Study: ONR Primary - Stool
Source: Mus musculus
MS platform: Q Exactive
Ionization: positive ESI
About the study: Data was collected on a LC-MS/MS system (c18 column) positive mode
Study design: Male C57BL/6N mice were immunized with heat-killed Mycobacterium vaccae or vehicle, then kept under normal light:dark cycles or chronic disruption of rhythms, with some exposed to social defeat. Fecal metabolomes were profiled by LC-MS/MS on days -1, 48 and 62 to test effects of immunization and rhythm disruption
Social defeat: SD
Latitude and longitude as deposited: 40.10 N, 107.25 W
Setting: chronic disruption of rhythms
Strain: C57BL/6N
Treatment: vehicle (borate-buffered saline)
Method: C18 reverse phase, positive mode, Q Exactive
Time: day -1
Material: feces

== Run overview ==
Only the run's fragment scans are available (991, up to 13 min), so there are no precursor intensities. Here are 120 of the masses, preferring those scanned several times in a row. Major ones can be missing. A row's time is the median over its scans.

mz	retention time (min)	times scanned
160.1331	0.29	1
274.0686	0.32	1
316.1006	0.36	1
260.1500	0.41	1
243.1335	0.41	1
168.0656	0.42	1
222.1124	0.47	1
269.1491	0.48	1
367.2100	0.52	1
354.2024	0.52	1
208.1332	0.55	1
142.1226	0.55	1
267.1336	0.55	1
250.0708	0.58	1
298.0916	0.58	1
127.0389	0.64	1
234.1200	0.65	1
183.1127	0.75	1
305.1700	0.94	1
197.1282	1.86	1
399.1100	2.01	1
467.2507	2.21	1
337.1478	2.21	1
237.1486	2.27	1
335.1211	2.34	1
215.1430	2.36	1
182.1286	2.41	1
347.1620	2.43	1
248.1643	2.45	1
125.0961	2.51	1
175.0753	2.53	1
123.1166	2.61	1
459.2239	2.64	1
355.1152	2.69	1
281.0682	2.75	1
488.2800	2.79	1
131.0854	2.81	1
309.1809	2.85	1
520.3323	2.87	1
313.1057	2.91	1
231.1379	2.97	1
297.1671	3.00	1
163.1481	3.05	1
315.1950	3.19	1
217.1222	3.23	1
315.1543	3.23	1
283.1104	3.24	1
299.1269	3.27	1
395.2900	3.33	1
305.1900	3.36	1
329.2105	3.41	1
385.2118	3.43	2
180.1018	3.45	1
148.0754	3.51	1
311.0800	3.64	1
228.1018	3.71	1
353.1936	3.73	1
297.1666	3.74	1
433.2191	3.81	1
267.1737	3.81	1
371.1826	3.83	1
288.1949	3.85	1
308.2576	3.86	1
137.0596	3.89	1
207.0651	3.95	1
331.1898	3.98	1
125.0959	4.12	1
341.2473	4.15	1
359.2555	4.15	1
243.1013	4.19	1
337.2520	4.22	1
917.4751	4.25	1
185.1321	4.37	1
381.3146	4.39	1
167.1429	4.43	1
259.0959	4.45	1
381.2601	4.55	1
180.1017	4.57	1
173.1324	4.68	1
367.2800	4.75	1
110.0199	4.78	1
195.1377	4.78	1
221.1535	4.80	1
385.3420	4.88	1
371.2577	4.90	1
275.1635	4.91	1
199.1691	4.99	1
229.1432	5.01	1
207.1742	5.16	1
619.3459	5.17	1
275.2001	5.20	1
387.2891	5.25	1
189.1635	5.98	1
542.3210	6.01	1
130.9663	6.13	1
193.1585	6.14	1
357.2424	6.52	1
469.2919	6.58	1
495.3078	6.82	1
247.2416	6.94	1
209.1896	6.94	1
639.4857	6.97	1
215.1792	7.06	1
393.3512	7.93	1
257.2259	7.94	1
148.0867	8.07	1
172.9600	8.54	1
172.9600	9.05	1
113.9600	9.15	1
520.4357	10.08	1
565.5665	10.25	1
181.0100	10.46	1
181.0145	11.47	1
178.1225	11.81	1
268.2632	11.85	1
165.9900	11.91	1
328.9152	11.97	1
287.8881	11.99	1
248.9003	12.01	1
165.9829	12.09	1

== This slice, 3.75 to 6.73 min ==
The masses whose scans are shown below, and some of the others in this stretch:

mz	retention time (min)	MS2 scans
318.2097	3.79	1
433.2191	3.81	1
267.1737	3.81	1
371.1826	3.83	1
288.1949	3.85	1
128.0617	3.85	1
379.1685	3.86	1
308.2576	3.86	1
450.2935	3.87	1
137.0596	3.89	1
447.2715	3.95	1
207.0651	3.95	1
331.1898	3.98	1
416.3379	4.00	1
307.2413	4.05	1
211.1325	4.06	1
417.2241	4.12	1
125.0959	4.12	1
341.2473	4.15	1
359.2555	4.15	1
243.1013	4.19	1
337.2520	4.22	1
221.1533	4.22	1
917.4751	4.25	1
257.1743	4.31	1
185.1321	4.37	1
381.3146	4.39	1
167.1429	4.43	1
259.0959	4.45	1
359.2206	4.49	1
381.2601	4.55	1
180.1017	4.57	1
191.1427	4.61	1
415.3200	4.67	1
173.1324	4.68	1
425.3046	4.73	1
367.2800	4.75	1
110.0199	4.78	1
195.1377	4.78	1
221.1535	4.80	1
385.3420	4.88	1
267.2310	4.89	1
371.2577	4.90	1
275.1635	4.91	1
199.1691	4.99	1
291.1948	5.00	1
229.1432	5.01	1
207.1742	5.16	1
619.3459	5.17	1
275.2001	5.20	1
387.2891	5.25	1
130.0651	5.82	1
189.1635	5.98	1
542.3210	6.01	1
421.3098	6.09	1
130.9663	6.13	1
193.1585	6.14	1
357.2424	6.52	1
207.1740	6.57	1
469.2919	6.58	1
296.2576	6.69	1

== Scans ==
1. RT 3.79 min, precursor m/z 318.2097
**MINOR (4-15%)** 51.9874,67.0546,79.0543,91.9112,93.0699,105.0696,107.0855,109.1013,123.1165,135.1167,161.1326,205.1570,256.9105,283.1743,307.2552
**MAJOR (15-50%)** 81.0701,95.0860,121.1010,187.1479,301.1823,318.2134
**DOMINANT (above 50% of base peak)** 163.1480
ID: Likely formula C16H28O3S ([M+NH4]+, ion C16H32NO3S+). Confidence 0.80.
Assigned peaks:
- 318.2134 = C16H32NO3S+ precursor
- 301.1823 = C16H29O3S+
- 187.1479 = C14H19+
- 163.1480 = C12H19+
- 161.1326 = C12H17+
- 135.1167 = C10H15+
- 123.1165 = C9H15+
- 121.1010 = C9H13+
- 109.1013 = C8H13+
- 107.0855 = C8H11+
- 105.0696 = C8H9+
- 95.0860 = C7H11+
- 93.0699 = C7H9+
- 81.0701 = C6H9+
- 79.0543 = C6H7+
- 67.0546 = C5H7+

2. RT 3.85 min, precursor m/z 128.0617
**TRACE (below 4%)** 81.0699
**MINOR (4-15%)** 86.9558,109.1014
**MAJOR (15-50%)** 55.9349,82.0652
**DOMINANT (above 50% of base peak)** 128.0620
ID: Reads as inorganic or metal-containing ion. This scan alone may not settle the call. Confidence 0.75.

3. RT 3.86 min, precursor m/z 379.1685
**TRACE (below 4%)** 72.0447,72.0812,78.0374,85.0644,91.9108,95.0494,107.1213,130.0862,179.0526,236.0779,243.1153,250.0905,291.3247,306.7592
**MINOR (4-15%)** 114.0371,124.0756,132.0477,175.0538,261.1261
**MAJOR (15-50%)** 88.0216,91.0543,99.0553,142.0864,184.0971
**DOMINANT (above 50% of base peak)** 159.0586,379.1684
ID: Ion formula C19H27N2O4S+; adduct and structure open. Confidence 0.91.
Candidates for C19H28N2O5S [M+H-H2O]+, with the chance of each:
- CC(C)(CO)C(O)C(=O)NCCC(=O)NCCSC(=O)Cc1ccccc1 (in silico) (0.13)
- not listed (0.87)
Assigned peaks:
- 379.1684 = C19H27N2O4S+ precursor
- 261.1261 = C11H21N2O3S+
- 250.0905 = C13H16NO2S+
- 243.1153 = C11H19N2O2S+
- 184.0971 = C9H14NO3+
- 179.0526 = C10H11OS+
- 159.0586 = C6H11N2OS+
- 142.0864 = C7H12NO2+
- 132.0477 = C5H10NOS+
- 130.0862 = C6H12NO2+
- 124.0756 = C7H10NO+
- 114.0371 = C5H8NS+
- 99.0553 = C4H7N2O+
- 95.0494 = C6H7O+
- 91.0543 = C7H7+
- 88.0216 = C3H6NS+
- 85.0644 = C5H9O+
- 72.0812 = C4H10N+
- 72.0447 = C3H6NO+

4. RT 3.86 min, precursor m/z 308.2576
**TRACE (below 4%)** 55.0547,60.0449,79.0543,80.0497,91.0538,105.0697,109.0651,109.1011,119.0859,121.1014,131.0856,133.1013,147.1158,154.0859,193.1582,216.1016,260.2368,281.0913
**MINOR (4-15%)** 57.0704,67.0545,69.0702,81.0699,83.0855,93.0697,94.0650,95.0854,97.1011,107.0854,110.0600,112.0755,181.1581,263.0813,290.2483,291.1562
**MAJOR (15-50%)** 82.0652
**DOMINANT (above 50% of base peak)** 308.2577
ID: Ion formula C19H34NO2+; adduct and structure open. This scan alone may not settle the call. Confidence 0.92.
Candidates for C19H33NO2 [M+H]+, with the chance of each:
- CCC=C(C)C(O)CC(C)C=C1CN2CCCC2C(C)(O)C1 (0.13)
- 3-methyl-4-tridecyl-1H-pyrrole-2-carboxylic acid, CCCCCCCCCCCCCc1c[nH]c(C(=O)O)c1C (0.07)
- COC(C(C)C(C)C(O)C1=CCC(C)C=C1)C1CCCN1C (0.06)
- not listed (0.74)
Assigned peaks:
- 308.2577 = C19H34NO2+ precursor
- 290.2483 = C19H32NO+
- 260.2368 = C18H30N+
- 193.1582 = C13H21O+
- 181.1581 = C12H21O+
- 154.0859 = C8H12NO2+
- 147.1158 = C11H15+
- 133.1013 = C10H13+
- 131.0856 = C10H11+
- 121.1014 = C9H13+
- 119.0859 = C9H11+
- 112.0755 = C6H10NO+
- 110.0600 = C6H8NO+
- 109.1011 = C8H13+
- 109.0651 = C7H9O+
- 107.0854 = C8H11+
- 105.0697 = C8H9+
- 97.1011 = C7H13+
- 95.0854 = C7H11+
- 94.0650 = C6H8N+
- 93.0697 = C7H9+
- 91.0538 = C7H7+
- 83.0855 = C6H11+
- 82.0652 = C5H8N+
- 81.0699 = C6H9+
- 80.0497 = C5H6N+
- 79.0543 = C6H7+
- 69.0702 = C5H9+
- 67.0545 = C5H7+
- 60.0449 = C2H6NO+
- 57.0704 = C4H9+
- 55.0547 = C4H7+

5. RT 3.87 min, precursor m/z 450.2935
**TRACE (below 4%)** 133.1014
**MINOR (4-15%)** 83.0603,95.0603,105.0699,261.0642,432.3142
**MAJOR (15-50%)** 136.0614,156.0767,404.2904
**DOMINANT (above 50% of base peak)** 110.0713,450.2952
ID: Best ion formula, uncertain: C24H40N3O5+. Confidence 0.85. Class: Carboxylic acids and derivatives. This scan alone may not settle the call.
Assigned peaks:
- 450.2952 = C24H40N3O5+ precursor
- 404.2904 = C23H38N3O3+
- 156.0767 = C6H10N3O2+
- 133.1014 = C10H13+
- 110.0713 = C5H8N3+
- 105.0699 = C8H9+
- 95.0603 = C5H7N2+
- 83.0603 = C4H7N2+

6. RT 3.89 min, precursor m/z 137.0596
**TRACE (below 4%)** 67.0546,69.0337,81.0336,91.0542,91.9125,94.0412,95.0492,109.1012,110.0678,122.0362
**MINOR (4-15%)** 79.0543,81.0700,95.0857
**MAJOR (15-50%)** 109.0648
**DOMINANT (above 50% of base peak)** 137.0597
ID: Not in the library, but it fragments like Hydroquinone (Oc1ccc(O)cc1) offset by +26.0157 = +C2H2. Likely C8H8O2, observed as [M+H]+. Probably C2H2 more (two carbons and a double bond); the site is not known. The formula is firmer than the structure.
Assigned peaks:
- 137.0597 = C8H9O2+ precursor
- 109.0648 = C7H9O+
- 95.0492 = C6H7O+
- 91.0542 = C7H7+
- 81.0700 = C6H9+
- 81.0336 = C5H5O+
- 79.0543 = C6H7+
- 69.0337 = C4H5O+
- 67.0546 = C5H7+

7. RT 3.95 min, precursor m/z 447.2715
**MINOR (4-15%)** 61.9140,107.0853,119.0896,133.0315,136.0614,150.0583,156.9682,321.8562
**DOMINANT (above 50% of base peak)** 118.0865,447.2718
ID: By mass alone: 118.0865 C5H12NO2+, 107.0853 C8H11+. Formula: undetermined. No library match.

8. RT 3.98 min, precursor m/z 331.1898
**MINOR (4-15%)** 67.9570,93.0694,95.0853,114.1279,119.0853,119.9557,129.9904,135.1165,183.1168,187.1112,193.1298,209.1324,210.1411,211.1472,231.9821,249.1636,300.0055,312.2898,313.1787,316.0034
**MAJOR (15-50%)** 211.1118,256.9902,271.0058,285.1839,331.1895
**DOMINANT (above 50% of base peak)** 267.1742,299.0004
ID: Likely formula C20H26O4 ([M+H]+, ion C20H27O4+). Confidence 0.75.
Candidates for C20H26O4 [M+H]+, with the chance of each:
- 15-Hydroxy-7-oxodehydroabietic acid, CC(C)(O)c1ccc2c(c1)C(=O)CC1C(C)(C(=O)O)CCCC21C (0.15)
- CC(C)c1ccc2c(c1)C(=O)CC1C(C)(C(=O)O)CCC(O)C21C (0.05)
- not listed (0.80)
Assigned peaks:
- 331.1895 = C20H27O4+ precursor
- 313.1787 = C20H25O3+
- 285.1839 = C19H25O2+
- 267.1742 = C19H23O+
- 249.1636 = C19H21+
- 211.1472 = C16H19+
- 211.1118 = C15H15O+
- 209.1324 = C16H17+
- 187.1112 = C13H15O+
- 183.1168 = C14H15+
- 135.1165 = C10H15+
- 119.0853 = C9H11+
- 95.0853 = C7H11+
- 93.0694 = C7H9+

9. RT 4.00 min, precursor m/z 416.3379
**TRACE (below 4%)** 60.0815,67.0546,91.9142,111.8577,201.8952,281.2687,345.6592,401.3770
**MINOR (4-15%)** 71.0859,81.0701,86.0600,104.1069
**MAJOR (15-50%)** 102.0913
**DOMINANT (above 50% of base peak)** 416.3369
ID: Best ion formula, uncertain: C23H46NO5+. This scan alone may not settle the call. Confidence 0.75.
Assigned peaks:
- 416.3369 = C23H46NO5+ precursor
- 104.1069 = C5H14NO+
- 102.0913 = C5H12NO+
- 86.0600 = C4H8NO+
- 81.0701 = C6H9+
- 71.0859 = C5H11+
- 67.0546 = C5H7+
- 60.0815 = C3H10N+

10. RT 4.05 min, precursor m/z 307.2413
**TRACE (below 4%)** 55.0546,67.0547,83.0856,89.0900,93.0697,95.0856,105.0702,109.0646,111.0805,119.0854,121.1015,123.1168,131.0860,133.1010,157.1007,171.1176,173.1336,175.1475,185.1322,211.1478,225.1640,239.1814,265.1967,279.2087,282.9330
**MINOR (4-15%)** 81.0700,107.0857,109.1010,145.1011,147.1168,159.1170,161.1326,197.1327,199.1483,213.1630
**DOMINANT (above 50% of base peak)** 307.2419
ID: Best ion formula, uncertain: C23H31+. May be an in-source fragment. Confidence 0.88.
Assigned peaks:
- 307.2419 = C23H31+ precursor
- 225.1640 = C17H21+
- 213.1630 = C16H21+
- 211.1478 = C16H19+
- 199.1483 = C15H19+
- 197.1327 = C15H17+
- 185.1322 = C14H17+
- 175.1475 = C13H19+
- 171.1176 = C13H15+
- 161.1326 = C12H17+
- 159.1170 = C12H15+
- 157.1007 = C12H13+
- 147.1168 = C11H15+
- 145.1011 = C11H13+
- 133.1010 = C10H13+
- 131.0860 = C10H11+
- 123.1168 = C9H15+
- 121.1015 = C9H13+
- 119.0854 = C9H11+
- 109.1010 = C8H13+
- 107.0857 = C8H11+
- 105.0702 = C8H9+
- 95.0856 = C7H11+
- 93.0697 = C7H9+
- 83.0856 = C6H11+
- 81.0700 = C6H9+
- 67.0547 = C5H7+
- 55.0546 = C4H7+

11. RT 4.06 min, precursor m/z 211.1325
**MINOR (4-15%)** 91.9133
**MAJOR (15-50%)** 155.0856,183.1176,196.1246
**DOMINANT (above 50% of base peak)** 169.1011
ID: Ion formula C12H19O3+; adduct and structure open. This scan alone may not settle the call.

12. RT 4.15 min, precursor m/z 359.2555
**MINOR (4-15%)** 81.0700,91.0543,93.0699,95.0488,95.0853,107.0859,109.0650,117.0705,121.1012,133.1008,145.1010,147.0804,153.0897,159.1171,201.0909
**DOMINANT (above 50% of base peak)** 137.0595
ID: By mass alone: 159.1171 C12H15+, 145.1010 C11H13+, 133.1008 C10H13+, 121.1012 C9H13+, 117.0705 C9H9+, 109.0650 C7H9O+, 107.0859 C8H11+, 95.0853 C7H11+, 95.0488 C6H7O+, 93.0699 C7H9+, 91.0543 C7H7+, 81.0700 C6H9+. Formula candidates: C21H36NaO3+, score 0.17. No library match.

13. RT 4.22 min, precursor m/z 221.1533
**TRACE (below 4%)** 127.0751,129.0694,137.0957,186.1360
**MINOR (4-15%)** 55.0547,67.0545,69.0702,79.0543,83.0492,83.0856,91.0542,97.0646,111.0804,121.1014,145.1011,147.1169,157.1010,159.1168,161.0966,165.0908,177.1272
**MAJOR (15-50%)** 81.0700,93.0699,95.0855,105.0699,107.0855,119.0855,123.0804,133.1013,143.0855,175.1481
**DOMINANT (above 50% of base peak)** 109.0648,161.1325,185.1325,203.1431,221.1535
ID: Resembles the [M+H]+ spectrum of Valerenic acid (CC(=CC1CCC(C)C2CCC(C)=C12)C(=O)O, m/z 235.1693); the precursor differs by -CH2. Likely C14H20O2, observed as [M+H]+. Probably one CH2 fewer (demethylated form or lower homolog); the site is not known. Treat the relationship as a lead only.
Assigned peaks:
- 221.1535 = C14H21O2+ precursor
- 203.1431 = C14H19O+
- 185.1325 = C14H17+
- 175.1481 = C13H19+
- 165.0908 = C10H13O2+
- 161.1325 = C12H17+
- 161.0966 = C11H13O+
- 159.1168 = C12H15+
- 157.1010 = C12H13+
- 147.1169 = C11H15+
- 145.1011 = C11H13+
- 143.0855 = C11H11+
- 137.0957 = C9H13O+
- 133.1013 = C10H13+
- 123.0804 = C8H11O+
- 121.1014 = C9H13+
- 119.0855 = C9H11+
- 111.0804 = C7H11O+
- 109.0648 = C7H9O+
- 107.0855 = C8H11+
- 105.0699 = C8H9+
- 97.0646 = C6H9O+
- 95.0855 = C7H11+
- 93.0699 = C7H9+
- 91.0542 = C7H7+
- 83.0856 = C6H11+
- 83.0492 = C5H7O+
- 81.0700 = C6H9+
- 79.0543 = C6H7+
- 69.0702 = C5H9+
- 67.0545 = C5H7+

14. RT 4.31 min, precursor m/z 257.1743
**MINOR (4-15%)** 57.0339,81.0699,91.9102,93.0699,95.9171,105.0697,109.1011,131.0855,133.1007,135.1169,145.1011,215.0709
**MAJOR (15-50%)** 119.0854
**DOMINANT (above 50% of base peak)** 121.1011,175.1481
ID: Ion formula C14H25O4+; adduct and structure open. Confidence 1.00.
Assigned peaks:
- 175.1481 = C13H19+
- 145.1011 = C11H13+
- 135.1169 = C10H15+
- 133.1007 = C10H13+
- 131.0855 = C10H11+
- 121.1011 = C9H13+
- 119.0854 = C9H11+
- 109.1011 = C8H13+
- 105.0697 = C8H9+
- 93.0699 = C7H9+
- 81.0699 = C6H9+
- 57.0339 = C3H5O+

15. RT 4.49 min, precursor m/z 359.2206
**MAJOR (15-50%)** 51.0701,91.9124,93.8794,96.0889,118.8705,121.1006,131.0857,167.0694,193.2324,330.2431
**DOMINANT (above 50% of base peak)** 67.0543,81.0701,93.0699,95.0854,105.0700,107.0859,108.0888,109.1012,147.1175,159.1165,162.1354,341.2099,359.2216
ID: Ion formula C22H31O4+; adduct and structure open. Confidence 0.99.
Assigned peaks:
- 359.2216 = C22H31O4+ precursor
- 341.2099 = C22H29O3+
- 167.0694 = C9H11O3+
- 159.1165 = C12H15+
- 147.1175 = C11H15+
- 131.0857 = C10H11+
- 121.1006 = C9H13+
- 109.1012 = C8H13+
- 107.0859 = C8H11+
- 105.0700 = C8H9+
- 95.0854 = C7H11+
- 93.0699 = C7H9+
- 81.0701 = C6H9+
- 67.0543 = C5H7+

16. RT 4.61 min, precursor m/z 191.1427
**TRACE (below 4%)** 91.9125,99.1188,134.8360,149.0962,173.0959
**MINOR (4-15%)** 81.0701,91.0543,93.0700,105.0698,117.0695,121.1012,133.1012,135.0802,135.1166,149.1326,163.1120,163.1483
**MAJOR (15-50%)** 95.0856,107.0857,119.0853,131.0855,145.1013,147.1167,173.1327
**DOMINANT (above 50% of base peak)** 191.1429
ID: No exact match. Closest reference: a known compound, CC(C)(O)C1CC=C(CCO)C(O)C1 ([M+H-2H2O]+ 165.1274), shifted by +26.0157 (+C2H2). That gives C13H19O+. Reads as C2H2 more (two carbons and a double bond). Treat the relationship as a lead only.
Assigned peaks:
- 191.1429 = C13H19O+ precursor
- 173.1327 = C13H17+
- 163.1483 = C12H19+
- 163.1120 = C11H15O+
- 149.1326 = C11H17+
- 149.0962 = C10H13O+
- 147.1167 = C11H15+
- 145.1013 = C11H13+
- 135.1166 = C10H15+
- 135.0802 = C9H11O+
- 133.1012 = C10H13+
- 131.0855 = C10H11+
- 121.1012 = C9H13+
- 119.0853 = C9H11+
- 117.0695 = C9H9+
- 107.0857 = C8H11+
- 105.0698 = C8H9+
- 95.0856 = C7H11+
- 93.0700 = C7H9+
- 91.0543 = C7H7+
- 81.0701 = C6H9+

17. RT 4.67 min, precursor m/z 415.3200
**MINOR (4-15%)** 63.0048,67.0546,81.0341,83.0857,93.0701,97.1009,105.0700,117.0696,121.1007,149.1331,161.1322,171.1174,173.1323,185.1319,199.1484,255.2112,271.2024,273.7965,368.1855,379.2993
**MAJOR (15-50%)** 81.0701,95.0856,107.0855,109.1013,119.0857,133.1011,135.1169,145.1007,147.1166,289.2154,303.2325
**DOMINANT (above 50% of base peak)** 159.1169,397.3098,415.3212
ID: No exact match. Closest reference: Muricholic acid, CC(CCC(=O)O)C1CCC2C3C(O)C(O)C4CC(O)CCC4(C)C3CCC12C ([M+H-2H2O]+ 373.2737), shifted by +42.0470 (+C3H6). That gives C27H43O3+. The formula is firmer than the structure.
Assigned peaks:
- 415.3212 = C27H43O3+ precursor
- 397.3098 = C27H41O2+
- 379.2993 = C27H39O+
- 255.2112 = C19H27+
- 199.1484 = C15H19+
- 185.1319 = C14H17+
- 173.1323 = C13H17+
- 161.1322 = C12H17+
- 159.1169 = C12H15+
- 149.1331 = C11H17+
- 147.1166 = C11H15+
- 145.1007 = C11H13+
- 135.1169 = C10H15+
- 133.1011 = C10H13+
- 121.1007 = C9H13+
- 119.0857 = C9H11+
- 109.1013 = C8H13+
- 107.0855 = C8H11+
- 105.0700 = C8H9+
- 97.1009 = C7H13+
- 95.0856 = C7H11+
- 93.0701 = C7H9+
- 83.0857 = C6H11+
- 81.0701 = C6H9+
- 67.0546 = C5H7+

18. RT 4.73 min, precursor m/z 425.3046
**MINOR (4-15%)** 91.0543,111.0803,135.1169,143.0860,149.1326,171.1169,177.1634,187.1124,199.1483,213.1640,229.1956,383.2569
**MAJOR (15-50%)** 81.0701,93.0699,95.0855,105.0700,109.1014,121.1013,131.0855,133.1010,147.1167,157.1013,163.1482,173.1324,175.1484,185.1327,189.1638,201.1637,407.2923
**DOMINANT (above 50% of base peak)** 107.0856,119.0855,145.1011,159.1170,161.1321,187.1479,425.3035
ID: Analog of 3-Hydroxy-11-ursen-28,13-olide (CC1CCC23CCC4(C)C5(C)CCC6C(C)(C)C(O)CCC6(C)C5C=CC4(OC2=O)C3C1C); mass difference -30.0470, -C2H6. So [M+H]+ of C28H40O3. The scaffold is a hypothesis.
Assigned peaks:
- 425.3035 = C28H41O3+ precursor
- 229.1956 = C17H25+
- 213.1640 = C16H21+
- 201.1637 = C15H21+
- 199.1483 = C15H19+
- 189.1638 = C14H21+
- 187.1479 = C14H19+
- 185.1327 = C14H17+
- 177.1634 = C13H21+
- 175.1484 = C13H19+
- 173.1324 = C13H17+
- 171.1169 = C13H15+
- 163.1482 = C12H19+
- 161.1321 = C12H17+
- 159.1170 = C12H15+
- 157.1013 = C12H13+
- 149.1326 = C11H17+
- 147.1167 = C11H15+
- 145.1011 = C11H13+
- 143.0860 = C11H11+
- 135.1169 = C10H15+
- 133.1010 = C10H13+
- 131.0855 = C10H11+
- 121.1013 = C9H13+
- 119.0855 = C9H11+
- 111.0803 = C7H11O+
- 109.1014 = C8H13+
- 107.0856 = C8H11+
- 105.0700 = C8H9+
- 95.0855 = C7H11+
- 93.0699 = C7H9+
- 91.0543 = C7H7+
- 81.0701 = C6H9+

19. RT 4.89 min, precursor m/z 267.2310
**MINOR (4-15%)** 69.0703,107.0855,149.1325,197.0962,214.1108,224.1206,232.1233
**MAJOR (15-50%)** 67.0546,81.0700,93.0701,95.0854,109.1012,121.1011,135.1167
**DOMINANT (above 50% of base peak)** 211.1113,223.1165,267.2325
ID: Ion formula C17H31O2+; adduct and structure open. Confidence 0.99.
Assigned peaks:
- 267.2325 = C17H31O2+ precursor
- 149.1325 = C11H17+
- 135.1167 = C10H15+
- 121.1011 = C9H13+
- 109.1012 = C8H13+
- 107.0855 = C8H11+
- 95.0854 = C7H11+
- 93.0701 = C7H9+
- 81.0700 = C6H9+
- 69.0703 = C5H9+
- 67.0546 = C5H7+

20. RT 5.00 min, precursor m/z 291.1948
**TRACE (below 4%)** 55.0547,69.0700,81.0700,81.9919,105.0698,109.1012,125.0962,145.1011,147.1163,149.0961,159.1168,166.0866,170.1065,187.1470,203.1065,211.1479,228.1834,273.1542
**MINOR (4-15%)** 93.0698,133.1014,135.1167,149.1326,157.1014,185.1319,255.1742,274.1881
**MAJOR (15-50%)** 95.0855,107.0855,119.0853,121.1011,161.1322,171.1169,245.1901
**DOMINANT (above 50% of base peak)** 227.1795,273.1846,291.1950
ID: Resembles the [M+H-H2O]+ spectrum of 12,15-dihydroxy-7-methyl-8-oxabicyclo[11.3.0]hexadeca-2,10-dien-9-one (CC1CCCC=CC2CC(O)CC2C(O)C=CC(=O)O1, m/z 263.1642); the precursor differs by +C2H4. That gives C18H27O3+. The link is tentative.
Assigned peaks:
- 291.1950 = C18H27O3+ precursor
- 273.1846 = C18H25O2+
- 255.1742 = C18H23O+
- 245.1901 = C17H25O+
- 227.1795 = C17H23+
- 211.1479 = C16H19+
- 203.1065 = C13H15O2+
- 185.1319 = C14H17+
- 171.1169 = C13H15+
- 161.1322 = C12H17+
- 159.1168 = C12H15+
- 157.1014 = C12H13+
- 149.1326 = C11H17+
- 147.1163 = C11H15+
- 145.1011 = C11H13+
- 135.1167 = C10H15+
- 133.1014 = C10H13+
- 121.1011 = C9H13+
- 119.0853 = C9H11+
- 109.1012 = C8H13+
- 107.0855 = C8H11+
- 105.0698 = C8H9+
- 95.0855 = C7H11+
- 93.0698 = C7H9+
- 81.0700 = C6H9+

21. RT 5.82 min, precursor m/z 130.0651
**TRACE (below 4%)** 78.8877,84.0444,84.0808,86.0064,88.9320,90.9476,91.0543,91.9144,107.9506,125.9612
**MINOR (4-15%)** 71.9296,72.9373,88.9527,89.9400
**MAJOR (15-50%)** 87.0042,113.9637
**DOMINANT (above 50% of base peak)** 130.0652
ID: Formula: undetermined. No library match.

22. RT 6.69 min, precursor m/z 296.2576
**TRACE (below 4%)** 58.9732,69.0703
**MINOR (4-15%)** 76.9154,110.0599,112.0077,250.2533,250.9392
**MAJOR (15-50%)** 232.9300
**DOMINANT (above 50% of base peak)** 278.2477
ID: Ion formula C18H34NO2+; adduct and structure open. Confidence 0.99.
Assigned peaks:
- 278.2477 = C18H32NO+
- 250.2533 = C17H32N+
- 110.0599 = C6H8NO+

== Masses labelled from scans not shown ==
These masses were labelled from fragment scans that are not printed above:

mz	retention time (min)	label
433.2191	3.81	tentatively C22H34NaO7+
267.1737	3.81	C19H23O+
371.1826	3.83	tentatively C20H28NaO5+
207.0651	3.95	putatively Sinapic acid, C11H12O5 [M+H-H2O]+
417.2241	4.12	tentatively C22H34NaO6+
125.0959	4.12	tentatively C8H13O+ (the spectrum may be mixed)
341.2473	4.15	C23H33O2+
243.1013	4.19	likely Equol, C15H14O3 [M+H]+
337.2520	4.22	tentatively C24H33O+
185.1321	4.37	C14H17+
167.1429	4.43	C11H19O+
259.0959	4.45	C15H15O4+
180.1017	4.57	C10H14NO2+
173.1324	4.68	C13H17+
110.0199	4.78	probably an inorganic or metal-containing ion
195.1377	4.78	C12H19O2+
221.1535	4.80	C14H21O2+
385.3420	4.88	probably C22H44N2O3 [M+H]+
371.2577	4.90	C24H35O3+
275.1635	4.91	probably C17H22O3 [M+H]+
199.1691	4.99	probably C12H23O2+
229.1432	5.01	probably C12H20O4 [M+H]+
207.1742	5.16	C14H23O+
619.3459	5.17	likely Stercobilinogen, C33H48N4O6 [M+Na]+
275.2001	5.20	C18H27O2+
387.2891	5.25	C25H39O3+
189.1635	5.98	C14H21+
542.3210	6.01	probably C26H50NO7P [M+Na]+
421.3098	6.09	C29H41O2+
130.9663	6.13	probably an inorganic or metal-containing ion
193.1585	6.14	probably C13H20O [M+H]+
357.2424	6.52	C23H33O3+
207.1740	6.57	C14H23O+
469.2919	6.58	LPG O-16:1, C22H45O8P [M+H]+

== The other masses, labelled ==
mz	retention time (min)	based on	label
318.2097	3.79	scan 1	probably C16H28O3S [M+NH4]+
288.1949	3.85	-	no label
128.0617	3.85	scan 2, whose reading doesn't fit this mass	no label
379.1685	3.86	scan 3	C19H27N2O4S+
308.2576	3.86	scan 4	probably C19H34NO2+
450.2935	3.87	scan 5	tentatively C24H40N3O5+
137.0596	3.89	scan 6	probably C8H8O2 [M+H]+
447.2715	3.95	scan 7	no label
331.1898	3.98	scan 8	probably C20H26O4 [M+H]+
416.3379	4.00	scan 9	tentatively C23H46NO5+
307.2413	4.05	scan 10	tentatively C23H31+
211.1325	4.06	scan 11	probably C12H19O3+
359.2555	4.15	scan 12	no label
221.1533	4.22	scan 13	probably C14H20O2 [M+H]+
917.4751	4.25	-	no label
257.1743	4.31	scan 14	C14H25O4+
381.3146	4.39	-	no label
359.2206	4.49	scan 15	C22H31O4+
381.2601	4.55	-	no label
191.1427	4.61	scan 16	C13H19O+
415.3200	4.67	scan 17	C27H43O3+
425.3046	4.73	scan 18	probably C28H40O3 [M+H]+
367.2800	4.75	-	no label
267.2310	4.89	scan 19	C17H31O2+
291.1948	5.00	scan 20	C18H27O3+
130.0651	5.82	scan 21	no label
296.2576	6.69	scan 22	C18H34NO2+